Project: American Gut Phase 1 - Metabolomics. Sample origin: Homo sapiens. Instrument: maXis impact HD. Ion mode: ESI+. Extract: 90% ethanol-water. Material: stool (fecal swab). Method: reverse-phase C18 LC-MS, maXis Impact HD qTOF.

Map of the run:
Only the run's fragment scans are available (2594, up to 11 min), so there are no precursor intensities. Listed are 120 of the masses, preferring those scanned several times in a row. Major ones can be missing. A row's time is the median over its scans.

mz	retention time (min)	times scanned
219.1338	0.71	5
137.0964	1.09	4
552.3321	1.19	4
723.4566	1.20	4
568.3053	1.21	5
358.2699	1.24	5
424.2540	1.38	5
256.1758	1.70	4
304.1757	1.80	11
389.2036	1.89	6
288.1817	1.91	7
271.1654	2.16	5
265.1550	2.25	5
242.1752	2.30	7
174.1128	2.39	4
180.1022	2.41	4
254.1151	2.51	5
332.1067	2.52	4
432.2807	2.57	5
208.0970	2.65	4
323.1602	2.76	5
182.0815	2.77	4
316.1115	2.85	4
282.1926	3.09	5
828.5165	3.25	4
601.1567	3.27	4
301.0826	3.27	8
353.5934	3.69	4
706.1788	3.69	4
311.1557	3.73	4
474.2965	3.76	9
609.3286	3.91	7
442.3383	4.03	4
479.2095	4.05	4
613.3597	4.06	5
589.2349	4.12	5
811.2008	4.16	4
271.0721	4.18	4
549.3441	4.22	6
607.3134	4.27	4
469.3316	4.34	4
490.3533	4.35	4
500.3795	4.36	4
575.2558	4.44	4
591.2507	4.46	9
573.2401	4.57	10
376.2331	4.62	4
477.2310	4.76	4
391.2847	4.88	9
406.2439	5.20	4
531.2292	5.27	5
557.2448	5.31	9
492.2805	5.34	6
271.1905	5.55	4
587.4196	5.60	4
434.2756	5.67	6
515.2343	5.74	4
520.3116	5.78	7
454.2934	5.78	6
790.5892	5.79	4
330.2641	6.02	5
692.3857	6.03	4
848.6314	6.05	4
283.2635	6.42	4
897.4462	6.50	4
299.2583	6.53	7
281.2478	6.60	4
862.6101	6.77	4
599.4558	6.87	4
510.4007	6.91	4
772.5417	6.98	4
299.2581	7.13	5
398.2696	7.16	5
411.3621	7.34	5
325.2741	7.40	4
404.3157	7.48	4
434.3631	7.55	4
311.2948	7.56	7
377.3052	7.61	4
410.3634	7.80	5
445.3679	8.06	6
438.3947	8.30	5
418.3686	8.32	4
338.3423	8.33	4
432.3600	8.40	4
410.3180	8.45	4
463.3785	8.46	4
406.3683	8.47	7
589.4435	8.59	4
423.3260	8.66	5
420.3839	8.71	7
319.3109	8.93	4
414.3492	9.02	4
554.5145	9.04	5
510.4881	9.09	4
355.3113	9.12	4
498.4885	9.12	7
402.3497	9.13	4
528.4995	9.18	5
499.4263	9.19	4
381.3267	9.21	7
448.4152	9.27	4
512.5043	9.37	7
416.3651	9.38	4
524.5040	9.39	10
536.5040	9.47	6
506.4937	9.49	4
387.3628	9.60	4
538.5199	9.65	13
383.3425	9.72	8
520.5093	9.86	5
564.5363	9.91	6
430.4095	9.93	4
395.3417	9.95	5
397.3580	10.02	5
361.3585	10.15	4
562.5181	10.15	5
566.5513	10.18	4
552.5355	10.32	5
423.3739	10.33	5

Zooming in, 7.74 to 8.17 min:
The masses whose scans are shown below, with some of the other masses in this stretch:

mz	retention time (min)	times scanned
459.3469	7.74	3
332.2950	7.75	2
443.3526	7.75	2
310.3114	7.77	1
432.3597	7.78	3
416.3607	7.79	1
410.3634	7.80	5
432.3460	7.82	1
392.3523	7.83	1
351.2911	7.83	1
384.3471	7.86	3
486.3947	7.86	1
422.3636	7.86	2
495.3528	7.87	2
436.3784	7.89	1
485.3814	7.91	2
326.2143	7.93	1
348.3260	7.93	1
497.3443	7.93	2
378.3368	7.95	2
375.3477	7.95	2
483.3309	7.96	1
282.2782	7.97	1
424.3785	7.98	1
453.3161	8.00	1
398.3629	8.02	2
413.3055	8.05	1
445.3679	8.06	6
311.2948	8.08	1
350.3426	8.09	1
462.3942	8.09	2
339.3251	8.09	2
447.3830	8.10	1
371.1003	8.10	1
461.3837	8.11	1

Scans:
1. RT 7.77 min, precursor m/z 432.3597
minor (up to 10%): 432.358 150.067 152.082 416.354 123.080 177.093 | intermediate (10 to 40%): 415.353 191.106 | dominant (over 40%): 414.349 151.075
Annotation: Ion formula probably C26H46N3O2+. This scan alone may not settle the call. Estimated probability 0.75.
Fragment ions:
  150.067 C7H8N3O+
  151.075 C9H11O2+
  191.106 C10H13N3O+•
  414.349 C26H44N3O+ (H2O lost)
  432.358 C26H46N3O2+ (precursor)

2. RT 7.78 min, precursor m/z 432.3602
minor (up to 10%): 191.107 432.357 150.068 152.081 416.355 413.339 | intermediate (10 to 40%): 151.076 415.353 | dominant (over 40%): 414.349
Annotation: Ion formula probably C26H46N3O2+. This scan alone may not settle the call. Estimated probability 0.71.
Fragment ions:
  151.076 C9H11O2+
  191.107 C12H15O2+
  414.349 C26H44N3O+ (H2O lost)
  432.357 C26H46N3O2+ (precursor)

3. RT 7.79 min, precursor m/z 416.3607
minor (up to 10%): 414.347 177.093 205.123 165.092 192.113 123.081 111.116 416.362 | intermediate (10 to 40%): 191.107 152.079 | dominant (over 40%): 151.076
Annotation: Ion formula probably C28H47O2+. What was isolated is the M+1 isotope of that ion. Estimated probability 0.84.

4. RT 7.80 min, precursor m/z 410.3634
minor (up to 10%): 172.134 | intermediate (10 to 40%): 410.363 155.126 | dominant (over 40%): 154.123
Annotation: C25H48NO3+; most likely C25H47NO3 as [M+H]+. No structure assigned. Estimated probability 1.00. Class: Carboxylic acids and derivatives.
Structure candidates for C25H47NO3 [M+H]+, most likely first:
  CCCCCCCCCCCCCCCC(=O)NCC1(CC(=O)O)CCCCC1 (in silico) 0.23
  other 0.77
Fragment ions:
  154.123 C9H16NO+
  410.363 C25H48NO3+ (precursor)

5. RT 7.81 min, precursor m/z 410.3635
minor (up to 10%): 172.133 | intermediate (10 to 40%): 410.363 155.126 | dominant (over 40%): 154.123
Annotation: C25H48NO3+; most likely C25H47NO3 as [M+H]+. No structure assigned. Estimated probability 1.00. Class: Carboxylic acids and derivatives.
Structure candidates for C25H47NO3 [M+H]+, most likely first:
  CCCCCCCCCCCCCCCC(=O)NCC1(CC(=O)O)CCCCC1 (in silico) 0.23
  other 0.77
Fragment ions:
  154.123 C9H16NO+
  410.363 C25H48NO3+ (precursor)

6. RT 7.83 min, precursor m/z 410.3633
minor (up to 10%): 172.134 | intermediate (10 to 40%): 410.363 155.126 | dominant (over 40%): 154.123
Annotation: C25H48NO3+; most likely C25H47NO3 as [M+H]+. No structure assigned. Estimated probability 1.00.
Structure candidates for C25H47NO3 [M+H]+, most likely first:
  CCCCCCCCCCCCCCCC(=O)NCC1(CC(=O)O)CCCCC1 (in silico) 0.23
  other 0.77
Fragment ions:
  154.123 C9H16NO+
  410.363 C25H48NO3+ (precursor)

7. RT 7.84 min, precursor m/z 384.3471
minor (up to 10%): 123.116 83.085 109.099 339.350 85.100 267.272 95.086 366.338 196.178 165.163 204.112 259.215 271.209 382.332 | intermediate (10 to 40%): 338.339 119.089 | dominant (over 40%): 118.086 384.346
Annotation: Tentatively N-Stearoyl valine, CCCCCCCCCCCCCCCCCC(=O)NC(C(=O)O)C(C)C or a related isomer (C23H45NO3, [M+H]+). This scan alone may not settle the call. Estimated probability 0.54.
Fragment ions:
  83.085 C6H11+
  95.086 C7H11+
  118.086 C5H12NO2+
  366.338 C23H44NO2+ (H2O lost)
  384.346 C23H46NO3+ (precursor)

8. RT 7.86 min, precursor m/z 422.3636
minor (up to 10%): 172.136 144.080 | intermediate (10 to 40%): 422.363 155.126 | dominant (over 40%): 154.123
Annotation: Ion formula probably C26H48NO3+. Estimated probability 0.54.
Fragment ions:
  154.123 C9H16NO+
  422.363 C26H48NO3+ (precursor)

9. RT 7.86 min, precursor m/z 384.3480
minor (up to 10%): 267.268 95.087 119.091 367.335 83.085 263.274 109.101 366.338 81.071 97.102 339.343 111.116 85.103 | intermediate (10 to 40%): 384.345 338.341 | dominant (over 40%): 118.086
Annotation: Likely N-Stearoyl valine, CCCCCCCCCCCCCCCCCC(=O)NC(C(=O)O)C(C)C or a close isomer (C23H45NO3, [M+H]+). Estimated probability 0.74.
Structure candidates for C23H45NO3 [M+H]+, most likely first:
  N-Stearoyl valine, CCCCCCCCCCCCCCCCCC(=O)NC(C(=O)O)C(C)C 0.18
  other 0.82
Fragment ions:
  83.085 C6H11+
  118.086 C5H12NO2+
  338.341 C22H44NO+ (CH2O2 lost)
  384.345 C23H46NO3+ (precursor)

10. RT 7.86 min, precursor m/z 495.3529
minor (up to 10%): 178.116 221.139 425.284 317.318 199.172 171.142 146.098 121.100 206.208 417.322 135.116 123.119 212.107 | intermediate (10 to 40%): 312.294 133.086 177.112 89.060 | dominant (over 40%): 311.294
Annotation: Formula candidates: C25H51O9+, score 0.61. The first would be C25H50O9 as [M+H]+. Under C25H51O9+: assigned ions: 311.294 C20H39O2+, 221.139 C10H21O5+, 177.112 C8H17O4+, 133.086 C6H13O3+, 89.060 C4H9O2+.

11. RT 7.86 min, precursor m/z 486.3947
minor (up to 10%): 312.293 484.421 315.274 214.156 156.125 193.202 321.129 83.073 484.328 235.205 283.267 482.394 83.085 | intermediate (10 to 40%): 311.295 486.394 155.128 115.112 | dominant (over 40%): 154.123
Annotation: Ion formula probably C31H52NO3+. Estimated probability 0.81.
Fragment ions:
  83.085 C6H11+
  115.112 C7H15O+
  154.123 C9H16NO+
  311.295 C20H39O2+
  486.394 C31H52NO3+ (precursor)

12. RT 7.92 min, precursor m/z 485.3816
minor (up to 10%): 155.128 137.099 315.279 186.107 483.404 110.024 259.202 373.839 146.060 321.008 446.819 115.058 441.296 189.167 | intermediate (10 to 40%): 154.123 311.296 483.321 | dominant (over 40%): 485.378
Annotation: Low-mass fragments fit 154.123 C9H16NO+, 110.024 C5H4NO2+.

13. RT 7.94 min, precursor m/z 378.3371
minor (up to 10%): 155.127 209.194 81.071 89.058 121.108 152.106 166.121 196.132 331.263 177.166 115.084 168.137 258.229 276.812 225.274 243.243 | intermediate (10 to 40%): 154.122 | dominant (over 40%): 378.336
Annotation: Ion formula probably C24H44NO2+. Estimated probability 0.86.
Fragment ions:
  154.122 C9H16NO+
  378.336 C24H44NO2+ (precursor)

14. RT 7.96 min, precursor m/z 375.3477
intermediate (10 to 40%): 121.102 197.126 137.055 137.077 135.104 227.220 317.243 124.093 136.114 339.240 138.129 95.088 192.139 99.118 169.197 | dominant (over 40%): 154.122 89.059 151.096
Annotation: Composition C22H47O4+; not identified further. This scan alone may not settle the call. Some main peaks are unassigned, so the spectrum may be mixed.

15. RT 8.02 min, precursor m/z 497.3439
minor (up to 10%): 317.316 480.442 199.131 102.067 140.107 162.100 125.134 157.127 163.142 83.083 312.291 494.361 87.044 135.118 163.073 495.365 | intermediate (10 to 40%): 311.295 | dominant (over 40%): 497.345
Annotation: Ion formula probably C26H50NaO7+. Another ion of the same compound would help confirm this.

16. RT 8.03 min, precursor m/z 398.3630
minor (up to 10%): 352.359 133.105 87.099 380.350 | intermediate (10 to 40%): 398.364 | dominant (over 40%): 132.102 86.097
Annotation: Tentatively 4-methyl-2-(octadecanoylamino)pentanoic acid, CCCCCCCCCCCCCCCCCC(=O)NC(CC(C)C)C(=O)O or a related isomer (C24H47NO3, [M+H]+). Estimated probability 0.52.
Structure candidates for C24H47NO3 [M+H]+, most likely first:
  4-methyl-2-(octadecanoylamino)pentanoic acid, CCCCCCCCCCCCCCCCCC(=O)NC(CC(C)C)C(=O)O 0.37
  3-methyl-2-(octadecanoylamino)pentanoic acid, CCCCCCCCCCCCCCCCCC(=O)NC(C(=O)O)C(C)CC 0.05
  other 0.58
Fragment ions:
  86.097 C5H12N+
  132.102 C6H14NO2+
  352.359 C23H46NO+ (CH2O2 lost)
  398.364 C24H48NO3+ (precursor)

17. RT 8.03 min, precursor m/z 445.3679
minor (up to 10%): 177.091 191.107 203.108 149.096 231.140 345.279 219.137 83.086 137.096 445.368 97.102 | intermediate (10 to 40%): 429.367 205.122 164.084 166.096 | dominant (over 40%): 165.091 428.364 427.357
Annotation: Composition C29H49O3+; not identified further. Estimated probability 1.00. Class: Prenol lipids.
Fragment ions:
  83.086 C6H11+
  149.096 C10H13O+
  164.084 C10H12O2+•
  165.091 C10H13O2+
  177.091 C11H13O2+
  191.107 C12H15O2+
  203.108 C13H15O2+
  205.122 C13H17O2+
  345.279 C23H37O2+
  427.357 C29H47O2+ (H2O lost)
  428.364 C29H48O2+•
  445.368 C29H49O3+ (precursor)

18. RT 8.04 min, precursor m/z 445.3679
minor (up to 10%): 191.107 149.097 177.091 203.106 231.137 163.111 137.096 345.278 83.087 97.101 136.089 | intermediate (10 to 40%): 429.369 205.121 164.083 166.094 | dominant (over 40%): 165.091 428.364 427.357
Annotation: C29H49O3+; most likely C29H48O3 as [M+H]+. No structure assigned. Estimated probability 0.86.
Structure candidates for C29H48O3 [M+H]+, most likely first:
  Cc1c(C)c2c(c(C)c1O)CC(=O)C(C)(CCCC(C)CCCC(C)CCCC(C)C)O2 0.04
  Cc1c(C)c2c(c(C)c1O)CCC(C)(CCCC(C)CCCC(C)CCCC(C)C=O)O2 (in silico) 0.03
  Cc1c(C)c2c(c(C)c1O)CCC(C)(CCCC(C)CCCC(C)CCCC1(C)CO1)O2 (in silico) 0.03
  other 0.90
Fragment ions:
  149.097 C10H13O+
  164.083 C10H12O2+•
  165.091 C10H13O2+
  177.091 C11H13O2+
  191.107 C12H15O2+
  203.106 C13H15O2+
  231.137 C15H19O2+
  427.357 C29H47O2+ (H2O lost)

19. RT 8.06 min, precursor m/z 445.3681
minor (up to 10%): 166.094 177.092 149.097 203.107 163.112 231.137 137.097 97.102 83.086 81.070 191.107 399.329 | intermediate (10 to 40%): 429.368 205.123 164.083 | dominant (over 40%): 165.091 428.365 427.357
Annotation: Composition C29H49O3+; not identified further. Estimated probability 1.00. Class: Prenol lipids.
Fragment ions:
  97.102 C7H13+
  149.097 C10H13O+
  163.112 C11H15O+
  164.083 C10H12O2+•
  165.091 C10H13O2+
  177.092 C11H13O2+
  203.107 C13H15O2+
  205.123 C13H17O2+
  231.137 C15H19O2+
  427.357 C29H47O2+ (H2O lost)
  428.365 C29H48O2+•

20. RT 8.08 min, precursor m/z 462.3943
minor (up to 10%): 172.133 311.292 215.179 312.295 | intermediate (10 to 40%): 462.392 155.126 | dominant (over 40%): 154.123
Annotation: Composition C29H52NO3+; not identified further. Estimated probability 0.98.
Fragment ions:
  154.123 C9H16NO+
  172.133 C9H18NO2+
  462.392 C29H52NO3+ (precursor)

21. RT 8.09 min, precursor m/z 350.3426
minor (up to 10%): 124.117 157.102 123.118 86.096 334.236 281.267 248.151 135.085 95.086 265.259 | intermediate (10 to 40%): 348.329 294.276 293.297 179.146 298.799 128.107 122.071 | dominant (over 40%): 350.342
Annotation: Low-mass fragments fit 128.107 C7H14NO+, 95.086 C7H11+.

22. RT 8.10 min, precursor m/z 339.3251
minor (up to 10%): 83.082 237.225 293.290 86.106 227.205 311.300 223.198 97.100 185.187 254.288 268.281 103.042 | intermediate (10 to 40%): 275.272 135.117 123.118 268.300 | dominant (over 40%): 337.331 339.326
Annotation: Ion formula probably C22H43O2+. This scan alone may not settle the call.

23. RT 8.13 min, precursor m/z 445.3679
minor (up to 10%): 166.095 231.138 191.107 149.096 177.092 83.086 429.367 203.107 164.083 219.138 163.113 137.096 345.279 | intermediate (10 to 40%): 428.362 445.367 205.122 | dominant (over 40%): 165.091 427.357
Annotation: Composition C29H49O3+; not identified further. Estimated probability 1.00.
Fragment ions:
  83.086 C6H11+
  149.096 C10H13O+
  165.091 C10H13O2+
  177.092 C11H13O2+
  191.107 C12H15O2+
  203.107 C13H15O2+
  205.122 C13H17O2+
  231.138 C15H19O2+
  427.357 C29H47O2+ (H2O lost)

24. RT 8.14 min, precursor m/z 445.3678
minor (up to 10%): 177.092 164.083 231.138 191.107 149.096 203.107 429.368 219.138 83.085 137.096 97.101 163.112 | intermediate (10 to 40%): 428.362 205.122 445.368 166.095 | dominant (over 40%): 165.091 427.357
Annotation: Composition C29H49O3+; not identified further. Estimated probability 1.00.
Fragment ions:
  149.096 C10H13O+
  165.091 C10H13O2+
  191.107 C12H15O2+
  203.107 C13H15O2+
  205.122 C13H17O2+
  231.138 C15H19O2+
  427.357 C29H47O2+ (H2O lost)
  445.368 C29H49O3+ (precursor)

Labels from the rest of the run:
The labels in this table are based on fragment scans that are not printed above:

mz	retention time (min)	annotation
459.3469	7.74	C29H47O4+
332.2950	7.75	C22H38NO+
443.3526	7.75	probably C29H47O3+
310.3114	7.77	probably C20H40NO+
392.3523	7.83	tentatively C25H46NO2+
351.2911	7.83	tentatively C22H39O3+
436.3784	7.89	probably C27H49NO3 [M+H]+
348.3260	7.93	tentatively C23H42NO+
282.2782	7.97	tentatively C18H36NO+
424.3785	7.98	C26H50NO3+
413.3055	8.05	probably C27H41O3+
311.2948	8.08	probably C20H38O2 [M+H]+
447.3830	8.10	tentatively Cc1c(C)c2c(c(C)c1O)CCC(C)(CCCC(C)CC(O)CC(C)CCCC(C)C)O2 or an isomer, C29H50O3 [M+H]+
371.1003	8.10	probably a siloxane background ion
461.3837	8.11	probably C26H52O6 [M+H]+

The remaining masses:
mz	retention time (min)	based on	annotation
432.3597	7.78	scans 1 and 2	tentatively C26H46N3O2+
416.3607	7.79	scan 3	perhaps an isotope peak of C28H47O2+
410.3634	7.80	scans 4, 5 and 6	probably C25H47NO3 [M+H]+
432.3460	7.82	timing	probably [M+Na]+ of the molecule that gives 410.3634 (C25H47NO3)
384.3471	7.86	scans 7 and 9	likely N-Stearoyl valine or an isomer, C23H45NO3 [M+H]+
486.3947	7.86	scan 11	tentatively C31H52NO3+
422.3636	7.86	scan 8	tentatively C26H48NO3+
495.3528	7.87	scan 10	no label
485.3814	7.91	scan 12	no label
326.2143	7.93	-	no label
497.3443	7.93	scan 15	tentatively C26H50NaO7+
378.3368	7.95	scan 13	tentatively C24H44NO2+
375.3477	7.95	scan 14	probably C22H47O4+ (the spectrum may be mixed)
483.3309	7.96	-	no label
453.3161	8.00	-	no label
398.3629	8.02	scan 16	tentatively 4-methyl-2-(octadecanoylamino)pentanoic acid or an isomer, C24H47NO3 [M+H]+
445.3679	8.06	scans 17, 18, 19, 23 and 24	probably C29H48O3 [M+H]+
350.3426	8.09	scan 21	no label
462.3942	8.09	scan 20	C29H52NO3+
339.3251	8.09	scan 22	tentatively C22H43O2+

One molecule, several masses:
- At 7.80 min, 2 masses probably come from one molecule, C25H47NO3: 410.3634 [M+H]+ and 432.3460 [M+Na]+.